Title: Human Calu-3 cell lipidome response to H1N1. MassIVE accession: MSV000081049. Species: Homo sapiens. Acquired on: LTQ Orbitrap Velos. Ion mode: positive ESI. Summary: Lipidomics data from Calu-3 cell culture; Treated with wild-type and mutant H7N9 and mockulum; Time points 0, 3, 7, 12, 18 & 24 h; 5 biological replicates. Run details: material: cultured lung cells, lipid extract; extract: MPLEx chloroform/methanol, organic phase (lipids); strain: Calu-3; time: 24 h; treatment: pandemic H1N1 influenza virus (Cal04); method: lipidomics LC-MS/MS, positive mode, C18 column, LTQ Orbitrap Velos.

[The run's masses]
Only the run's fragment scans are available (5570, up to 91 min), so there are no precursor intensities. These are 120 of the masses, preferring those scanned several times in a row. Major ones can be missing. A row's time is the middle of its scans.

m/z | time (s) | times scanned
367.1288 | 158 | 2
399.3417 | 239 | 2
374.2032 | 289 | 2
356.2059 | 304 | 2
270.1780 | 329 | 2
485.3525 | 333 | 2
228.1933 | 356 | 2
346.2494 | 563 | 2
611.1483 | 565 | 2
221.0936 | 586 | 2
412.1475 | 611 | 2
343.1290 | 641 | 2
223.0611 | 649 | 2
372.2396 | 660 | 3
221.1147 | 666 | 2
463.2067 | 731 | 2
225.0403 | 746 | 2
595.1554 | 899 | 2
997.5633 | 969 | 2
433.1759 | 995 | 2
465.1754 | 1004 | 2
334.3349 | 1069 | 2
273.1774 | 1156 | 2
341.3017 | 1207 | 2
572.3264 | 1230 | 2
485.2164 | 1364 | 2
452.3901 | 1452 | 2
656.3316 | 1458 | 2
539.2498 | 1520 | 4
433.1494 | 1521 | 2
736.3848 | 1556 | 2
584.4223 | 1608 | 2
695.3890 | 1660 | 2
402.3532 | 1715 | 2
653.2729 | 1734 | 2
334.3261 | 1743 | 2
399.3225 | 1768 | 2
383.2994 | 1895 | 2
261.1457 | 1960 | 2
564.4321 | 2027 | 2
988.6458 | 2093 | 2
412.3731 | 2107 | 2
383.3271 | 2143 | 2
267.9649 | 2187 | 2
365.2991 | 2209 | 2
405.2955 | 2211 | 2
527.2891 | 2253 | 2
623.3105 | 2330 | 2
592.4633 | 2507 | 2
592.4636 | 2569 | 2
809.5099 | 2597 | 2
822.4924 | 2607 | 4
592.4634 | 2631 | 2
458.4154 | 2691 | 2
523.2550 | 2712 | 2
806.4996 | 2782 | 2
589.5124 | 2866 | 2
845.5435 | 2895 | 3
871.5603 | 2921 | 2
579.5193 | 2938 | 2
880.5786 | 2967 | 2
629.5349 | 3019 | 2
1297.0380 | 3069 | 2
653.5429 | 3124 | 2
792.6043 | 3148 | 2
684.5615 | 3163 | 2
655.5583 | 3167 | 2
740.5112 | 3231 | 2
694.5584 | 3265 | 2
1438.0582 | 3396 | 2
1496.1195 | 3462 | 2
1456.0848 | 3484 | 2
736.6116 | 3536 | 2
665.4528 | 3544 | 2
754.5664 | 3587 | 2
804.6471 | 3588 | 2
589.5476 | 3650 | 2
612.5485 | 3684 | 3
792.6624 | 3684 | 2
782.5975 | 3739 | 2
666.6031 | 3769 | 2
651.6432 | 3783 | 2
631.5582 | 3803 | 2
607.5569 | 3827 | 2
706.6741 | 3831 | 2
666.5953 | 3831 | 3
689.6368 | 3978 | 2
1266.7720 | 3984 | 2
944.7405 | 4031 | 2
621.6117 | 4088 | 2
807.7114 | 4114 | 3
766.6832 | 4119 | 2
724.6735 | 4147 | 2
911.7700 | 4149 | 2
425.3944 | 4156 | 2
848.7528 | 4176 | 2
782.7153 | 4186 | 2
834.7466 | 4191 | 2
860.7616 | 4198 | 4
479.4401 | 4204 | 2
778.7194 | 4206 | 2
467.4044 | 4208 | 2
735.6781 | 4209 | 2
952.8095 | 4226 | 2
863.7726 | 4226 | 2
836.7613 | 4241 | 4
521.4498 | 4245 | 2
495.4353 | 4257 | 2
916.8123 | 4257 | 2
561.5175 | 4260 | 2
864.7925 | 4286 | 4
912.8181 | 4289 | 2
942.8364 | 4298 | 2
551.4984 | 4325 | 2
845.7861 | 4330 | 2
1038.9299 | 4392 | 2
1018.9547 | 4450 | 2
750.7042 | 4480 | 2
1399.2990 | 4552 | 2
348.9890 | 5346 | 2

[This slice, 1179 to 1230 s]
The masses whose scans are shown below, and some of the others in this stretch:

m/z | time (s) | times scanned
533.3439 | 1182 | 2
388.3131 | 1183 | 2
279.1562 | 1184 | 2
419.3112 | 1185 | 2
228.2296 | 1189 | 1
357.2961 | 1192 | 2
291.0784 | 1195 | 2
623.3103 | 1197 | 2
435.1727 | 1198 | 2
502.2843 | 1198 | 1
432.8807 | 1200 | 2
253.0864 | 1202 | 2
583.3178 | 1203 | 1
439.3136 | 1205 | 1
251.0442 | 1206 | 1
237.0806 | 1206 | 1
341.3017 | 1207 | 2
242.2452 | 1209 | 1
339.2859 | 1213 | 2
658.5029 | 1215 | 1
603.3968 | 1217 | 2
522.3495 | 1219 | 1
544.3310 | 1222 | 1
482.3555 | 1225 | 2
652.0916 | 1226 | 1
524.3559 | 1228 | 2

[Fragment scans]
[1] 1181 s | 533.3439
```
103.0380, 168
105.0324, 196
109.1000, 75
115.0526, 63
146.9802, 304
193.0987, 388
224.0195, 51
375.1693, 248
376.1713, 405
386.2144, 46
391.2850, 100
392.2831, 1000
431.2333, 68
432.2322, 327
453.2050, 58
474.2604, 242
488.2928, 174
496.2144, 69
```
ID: Fragments with one fitting formula: 115.0526 C9H7+, 109.1000 C8H13+, 103.0380 C4H7O3+.

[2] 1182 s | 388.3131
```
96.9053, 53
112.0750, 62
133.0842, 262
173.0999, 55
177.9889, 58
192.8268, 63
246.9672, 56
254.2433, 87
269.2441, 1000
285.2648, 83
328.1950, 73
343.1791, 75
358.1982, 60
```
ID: Fragments with one fitting formula: 133.0842 C6H13O3+. Tentative formulas, best first: C20H42N3O4+, score 0.09.

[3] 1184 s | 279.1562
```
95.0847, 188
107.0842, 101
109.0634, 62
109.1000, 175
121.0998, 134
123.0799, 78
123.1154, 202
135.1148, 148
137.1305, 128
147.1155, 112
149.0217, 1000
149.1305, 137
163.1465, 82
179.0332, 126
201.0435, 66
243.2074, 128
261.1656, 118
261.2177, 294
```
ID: Likely formula C16H22O4 ([M+H]+, ion C16H23O4+). Likely class: Benzene and substituted derivatives.
Chance of each structure for C16H22O4 [M+H]+: Dibutyl phthalate, CCCCOC(=O)c1ccccc1C(=O)OCCCC: 7%; Diisobutyl phthalate, CC(C)COC(=O)c1ccccc1C(=O)OCC(C)C: 3%; none of these: 90%
Annotated peaks: m/z 95.0847 C7H11+; m/z 107.0842 C8H11+; m/z 109.0634 C7H9O+; m/z 109.1000 C8H13+; m/z 121.0998 C9H13+; m/z 123.0799 C8H11O+; m/z 123.1154 C9H15+; m/z 135.1148 C10H15+; m/z 137.1305 C10H17+; m/z 147.1155 C11H15+; m/z 149.0217 C8H5O3+; m/z 149.1305 C11H17+; m/z 163.1465 C12H19+

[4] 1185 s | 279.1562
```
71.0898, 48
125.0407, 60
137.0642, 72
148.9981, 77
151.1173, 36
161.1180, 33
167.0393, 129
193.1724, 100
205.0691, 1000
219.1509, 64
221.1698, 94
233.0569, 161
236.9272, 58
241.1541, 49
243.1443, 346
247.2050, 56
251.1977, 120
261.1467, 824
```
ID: The ion is C16H23O4+. This scan alone may not settle the call. Some main peaks are unassigned, so the spectrum may be mixed.

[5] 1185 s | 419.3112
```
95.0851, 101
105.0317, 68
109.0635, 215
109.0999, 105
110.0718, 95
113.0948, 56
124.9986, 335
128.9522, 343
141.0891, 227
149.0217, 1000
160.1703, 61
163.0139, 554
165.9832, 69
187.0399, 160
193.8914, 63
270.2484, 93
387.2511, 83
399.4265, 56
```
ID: Ion formula probably C26H43O4+. This scan alone may not settle the call.
Annotated peaks: m/z 95.0851 C7H11+; m/z 105.0317 C7H5O+; m/z 109.0635 C7H9O+; m/z 109.0999 C8H13+; m/z 113.0948 C7H13O+; m/z 141.0891 C8H13O2+; m/z 149.0217 C8H5O3+

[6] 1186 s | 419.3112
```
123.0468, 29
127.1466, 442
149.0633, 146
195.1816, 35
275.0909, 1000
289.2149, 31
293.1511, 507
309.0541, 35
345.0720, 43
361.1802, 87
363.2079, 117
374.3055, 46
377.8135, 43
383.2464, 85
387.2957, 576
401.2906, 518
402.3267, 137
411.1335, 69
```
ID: Ion formula probably C26H43O4+. This scan alone may not settle the call. Some main peaks are unassigned, so the spectrum may be mixed.

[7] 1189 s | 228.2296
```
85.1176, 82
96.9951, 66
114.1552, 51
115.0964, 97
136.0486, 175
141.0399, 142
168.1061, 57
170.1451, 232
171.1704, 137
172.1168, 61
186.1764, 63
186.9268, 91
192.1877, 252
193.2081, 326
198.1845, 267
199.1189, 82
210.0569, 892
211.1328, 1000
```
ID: No annotation.

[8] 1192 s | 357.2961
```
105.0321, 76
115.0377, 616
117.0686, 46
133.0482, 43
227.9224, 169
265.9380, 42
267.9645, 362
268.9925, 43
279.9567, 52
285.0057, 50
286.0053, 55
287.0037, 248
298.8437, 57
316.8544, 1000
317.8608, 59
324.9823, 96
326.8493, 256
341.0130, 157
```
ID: Ion formula probably C21H41O4+.

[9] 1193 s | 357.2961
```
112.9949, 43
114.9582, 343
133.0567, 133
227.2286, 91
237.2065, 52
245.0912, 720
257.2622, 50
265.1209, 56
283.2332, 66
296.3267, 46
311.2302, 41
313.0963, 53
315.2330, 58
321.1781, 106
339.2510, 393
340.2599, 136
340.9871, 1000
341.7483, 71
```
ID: Ion formula probably C21H41O4+. This scan alone may not settle the call. Some main peaks are unassigned, so the spectrum may be mixed.

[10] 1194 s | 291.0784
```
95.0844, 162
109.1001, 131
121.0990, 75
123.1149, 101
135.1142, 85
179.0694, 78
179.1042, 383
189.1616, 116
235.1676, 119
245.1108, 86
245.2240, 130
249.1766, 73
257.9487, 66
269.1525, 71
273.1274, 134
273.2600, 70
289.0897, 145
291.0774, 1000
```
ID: Fragments with one fitting formula: 109.1001 C8H13+, 95.0844 C7H11+.

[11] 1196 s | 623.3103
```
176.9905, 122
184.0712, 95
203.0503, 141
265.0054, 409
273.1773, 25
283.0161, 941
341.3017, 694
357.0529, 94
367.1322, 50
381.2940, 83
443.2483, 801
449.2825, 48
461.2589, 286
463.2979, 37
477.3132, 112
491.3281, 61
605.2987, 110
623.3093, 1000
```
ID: [M+Na]+ of LPI 18:0, C27H53O12P.
Annotated peaks: m/z 176.9905 C3H7NaO5P+; m/z 203.0503 C6H12NaO6+; m/z 265.0054 C6H11NaO8P+; m/z 283.0161 C6H13NaO9P+; m/z 341.3017 C21H41O3+; m/z 357.0529 C9H19NaO11P+; m/z 367.1322 C11H28O11P+; m/z 381.2940 C21H42NaO4+; m/z 443.2483 C21H41NaO6P+; m/z 461.2589 C21H43NaO7P+; m/z 605.2987 C27H51NaO11P+ (loss of H2O); m/z 623.3093 precursor

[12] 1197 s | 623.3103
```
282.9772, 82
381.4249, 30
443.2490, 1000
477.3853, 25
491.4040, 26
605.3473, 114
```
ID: Tentatively the lipid LPI 18:0 (C27H53O12P, [M+Na]+). This scan alone may not settle the call.
Annotated peaks: m/z 443.2490 C21H41NaO6P+

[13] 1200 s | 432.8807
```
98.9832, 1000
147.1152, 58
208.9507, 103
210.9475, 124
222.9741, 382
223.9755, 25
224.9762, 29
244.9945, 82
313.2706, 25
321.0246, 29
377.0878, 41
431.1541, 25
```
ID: Likely inorganic or metal-containing ion.

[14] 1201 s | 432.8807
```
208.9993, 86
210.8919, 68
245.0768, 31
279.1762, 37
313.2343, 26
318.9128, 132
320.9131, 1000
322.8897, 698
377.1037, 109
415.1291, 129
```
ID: Likely inorganic or metal-containing ion.

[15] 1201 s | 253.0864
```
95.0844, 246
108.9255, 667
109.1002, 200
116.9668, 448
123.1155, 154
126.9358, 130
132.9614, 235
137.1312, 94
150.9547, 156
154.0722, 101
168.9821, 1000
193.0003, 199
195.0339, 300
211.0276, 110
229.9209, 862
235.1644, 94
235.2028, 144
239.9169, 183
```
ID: Fragments with one fitting formula: 123.1155 C9H15+, 109.1002 C8H13+, 95.0844 C7H11+.

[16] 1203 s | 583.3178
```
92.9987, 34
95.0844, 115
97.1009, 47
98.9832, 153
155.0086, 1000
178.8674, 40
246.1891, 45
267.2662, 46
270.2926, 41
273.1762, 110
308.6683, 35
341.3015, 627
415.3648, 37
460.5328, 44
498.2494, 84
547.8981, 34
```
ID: Probably LPI 18:0, C27H53O12P, as [M+H-H2O]+.
Annotated peaks: m/z 95.0844 C7H11+; m/z 97.1009 C7H13+; m/z 98.9832 H4O4P+; m/z 155.0086 C3H8O5P+; m/z 267.2662 C18H35O+; m/z 341.3015 C21H41O3+

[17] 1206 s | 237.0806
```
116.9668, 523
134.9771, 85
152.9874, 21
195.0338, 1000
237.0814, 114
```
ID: Likely inorganic or metal-containing ion.

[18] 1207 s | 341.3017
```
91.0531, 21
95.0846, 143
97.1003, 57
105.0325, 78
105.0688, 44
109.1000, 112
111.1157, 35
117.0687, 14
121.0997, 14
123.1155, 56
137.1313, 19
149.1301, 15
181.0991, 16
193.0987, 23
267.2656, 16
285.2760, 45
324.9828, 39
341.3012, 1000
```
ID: Probably MG 18:0, C21H42O4, as [M+H-H2O]+.
Annotated peaks: m/z 91.0531 C7H7+; m/z 95.0846 C7H11+; m/z 97.1003 C7H13+; m/z 105.0688 C8H9+; m/z 109.1000 C8H13+; m/z 111.1157 C8H15+; m/z 117.0687 C9H9+; m/z 121.0997 C9H13+; m/z 123.1155 C9H15+; m/z 137.1313 C10H17+; m/z 149.1301 C11H17+; m/z 267.2656 C18H35O+ (loss of C3H6O2); m/z 285.2760 C18H37O2+ (loss of C3H4O); m/z 341.3012 precursor

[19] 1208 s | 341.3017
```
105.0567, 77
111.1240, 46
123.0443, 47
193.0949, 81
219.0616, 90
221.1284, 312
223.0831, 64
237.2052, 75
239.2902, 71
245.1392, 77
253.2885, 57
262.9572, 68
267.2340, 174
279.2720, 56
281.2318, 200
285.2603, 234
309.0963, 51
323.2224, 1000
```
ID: Ion formula probably C21H41O3+. This scan alone may not settle the call. Some main peaks are unassigned, so the spectrum may be mixed.

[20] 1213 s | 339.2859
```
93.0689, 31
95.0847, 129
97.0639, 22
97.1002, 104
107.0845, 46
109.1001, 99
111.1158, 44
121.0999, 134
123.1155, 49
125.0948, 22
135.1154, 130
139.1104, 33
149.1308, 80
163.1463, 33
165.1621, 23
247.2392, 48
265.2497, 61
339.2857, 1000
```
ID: Tentatively the lipid MG 18:1 (C21H40O4, [M+H-H2O]+).
Annotated peaks: m/z 93.0689 C7H9+; m/z 95.0847 C7H11+; m/z 97.0639 C6H9O+; m/z 97.1002 C7H13+; m/z 107.0845 C8H11+; m/z 109.1001 C8H13+; m/z 111.1158 C8H15+; m/z 121.0999 C9H13+; m/z 123.1155 C9H15+; m/z 125.0948 C8H13O+; m/z 135.1154 C10H15+; m/z 139.1104 C9H15O+; m/z 149.1308 C11H17+; m/z 163.1463 C12H19+; m/z 165.1621 C12H21+; m/z 247.2392 C18H31+ (loss of C3H8O3); m/z 265.2497 C18H33O+ (loss of C3H6O2); m/z 339.2857 precursor

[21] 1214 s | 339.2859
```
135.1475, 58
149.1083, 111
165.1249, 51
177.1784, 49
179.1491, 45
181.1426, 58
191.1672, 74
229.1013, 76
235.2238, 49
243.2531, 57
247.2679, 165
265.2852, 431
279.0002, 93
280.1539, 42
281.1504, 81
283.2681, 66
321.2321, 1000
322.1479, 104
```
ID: The ion is C21H39O3+. This scan alone may not settle the call. Some main peaks are unassigned, so the spectrum may be mixed.

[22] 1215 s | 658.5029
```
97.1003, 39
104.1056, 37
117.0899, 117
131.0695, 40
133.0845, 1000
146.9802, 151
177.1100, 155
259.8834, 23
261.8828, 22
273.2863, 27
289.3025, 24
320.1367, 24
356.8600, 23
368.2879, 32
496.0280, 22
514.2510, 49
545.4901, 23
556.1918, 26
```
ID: Likely formula C33H68O11 ([M+NH4]+, ion C33H72NO11+). Likely class: Organooxygen compounds.
Chance of each structure for C33H68O11 [M+NH4]+: CC(C)CCCCCCCCCCOCCOCCOCCOCCOCCOCCOCCOCCOCCOCCO: 24%; C13-Alcohol-10-ethoxylate, CCCCCCCCCCCCCOCCOCCOCCOCCOCCOCCOCCOCCOCCOCCO: 20%; none of these: 56%
Annotated peaks: m/z 117.0899 C6H13O2+; m/z 131.0695 C6H11O3+; m/z 133.0845 C6H13O3+; m/z 177.1100 C8H17O4+

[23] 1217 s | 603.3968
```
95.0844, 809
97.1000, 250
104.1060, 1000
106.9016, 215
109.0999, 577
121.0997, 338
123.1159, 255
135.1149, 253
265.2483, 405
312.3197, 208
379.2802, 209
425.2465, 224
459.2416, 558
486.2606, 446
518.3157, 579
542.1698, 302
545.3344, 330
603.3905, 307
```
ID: Fragments with one fitting formula: 123.1159 C9H15+, 121.0997 C9H13+, 109.0999 C8H13+, 104.1060 C5H14NO+, 97.1000 C7H13+, 95.0844 C7H11+.

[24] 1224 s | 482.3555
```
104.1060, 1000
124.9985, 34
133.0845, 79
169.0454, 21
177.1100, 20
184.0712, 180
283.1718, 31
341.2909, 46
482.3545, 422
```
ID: Tentatively the lipid LPC O-16:0 (C24H52NO6P, [M+H]+).
Annotated peaks: m/z 104.1060 C5H14NO+; m/z 184.0712 C5H15NO4P+; m/z 482.3545 precursor

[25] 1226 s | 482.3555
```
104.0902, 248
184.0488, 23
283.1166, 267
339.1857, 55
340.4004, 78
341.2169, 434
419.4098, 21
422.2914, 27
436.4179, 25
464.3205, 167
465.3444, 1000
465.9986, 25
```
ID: The ion is C24H53NO6P+. This scan alone may not settle the call. Some main peaks are unassigned, so the spectrum may be mixed.

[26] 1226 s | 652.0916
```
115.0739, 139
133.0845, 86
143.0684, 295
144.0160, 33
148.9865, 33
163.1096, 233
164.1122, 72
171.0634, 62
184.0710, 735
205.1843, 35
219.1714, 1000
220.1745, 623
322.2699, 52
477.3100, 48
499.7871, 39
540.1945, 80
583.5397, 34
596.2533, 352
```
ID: Fragments with one fitting formula: 171.0634 C8H11O4+, 163.1096 C11H15O+, 143.0684 C7H11O3+, 133.0845 C6H13O3+, 115.0739 C6H11O2+.

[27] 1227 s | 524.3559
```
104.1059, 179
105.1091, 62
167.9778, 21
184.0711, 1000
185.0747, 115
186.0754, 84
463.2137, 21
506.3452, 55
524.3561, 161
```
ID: Ion formula probably C26H53NO7P+. What was isolated is the M+2 isotope of that ion.

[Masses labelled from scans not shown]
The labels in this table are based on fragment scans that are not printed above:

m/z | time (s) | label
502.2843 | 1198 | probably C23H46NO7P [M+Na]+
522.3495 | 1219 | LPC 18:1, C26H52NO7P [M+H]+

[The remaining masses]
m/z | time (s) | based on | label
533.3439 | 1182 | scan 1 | unlabelled
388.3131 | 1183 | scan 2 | unlabelled
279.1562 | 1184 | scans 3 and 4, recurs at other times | probably C16H22O4 [M+H]+ (perhaps background, or a peak's tail)
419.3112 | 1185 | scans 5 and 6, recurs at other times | tentatively C26H43O4+ (perhaps background, or a peak's tail)
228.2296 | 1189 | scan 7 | unlabelled
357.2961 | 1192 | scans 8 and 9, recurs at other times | tentatively C21H41O4+ (perhaps background, or a peak's tail)
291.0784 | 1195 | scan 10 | unlabelled
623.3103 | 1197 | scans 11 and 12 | LPI 18:0, C27H53O12P [M+Na]+
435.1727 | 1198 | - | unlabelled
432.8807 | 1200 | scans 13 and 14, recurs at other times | probably an inorganic or metal-containing ion (perhaps background, or a peak's tail)
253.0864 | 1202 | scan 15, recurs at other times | unlabelled (perhaps background, or a peak's tail)
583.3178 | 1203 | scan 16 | likely LPI 18:0, C27H53O12P [M+H-H2O]+
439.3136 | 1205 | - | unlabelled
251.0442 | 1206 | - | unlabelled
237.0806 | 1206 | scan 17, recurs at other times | probably an inorganic or metal-containing ion (perhaps background, or a peak's tail)
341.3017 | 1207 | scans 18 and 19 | likely MG 18:0, C21H42O4 [M+H-H2O]+
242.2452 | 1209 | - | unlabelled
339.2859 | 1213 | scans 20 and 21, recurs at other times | tentatively MG 18:1, C21H40O4 [M+H-H2O]+ (perhaps background, or a peak's tail)
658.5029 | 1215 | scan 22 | probably C33H68O11 [M+NH4]+
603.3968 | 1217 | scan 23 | unlabelled
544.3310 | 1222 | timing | probably [M+Na]+ of the molecule that gives 522.3495 (LPC 18:1)
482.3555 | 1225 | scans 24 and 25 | tentatively LPC O-16:0, C24H52NO6P [M+H]+
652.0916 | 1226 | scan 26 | unlabelled
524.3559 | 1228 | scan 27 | perhaps an isotope peak of C26H53NO7P+

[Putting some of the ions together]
- At 1219 s, 2 masses probably come from one molecule, LPC 18:1 (C26H52NO7P): 522.3495 [M+H]+ and 544.3310 [M+Na]+.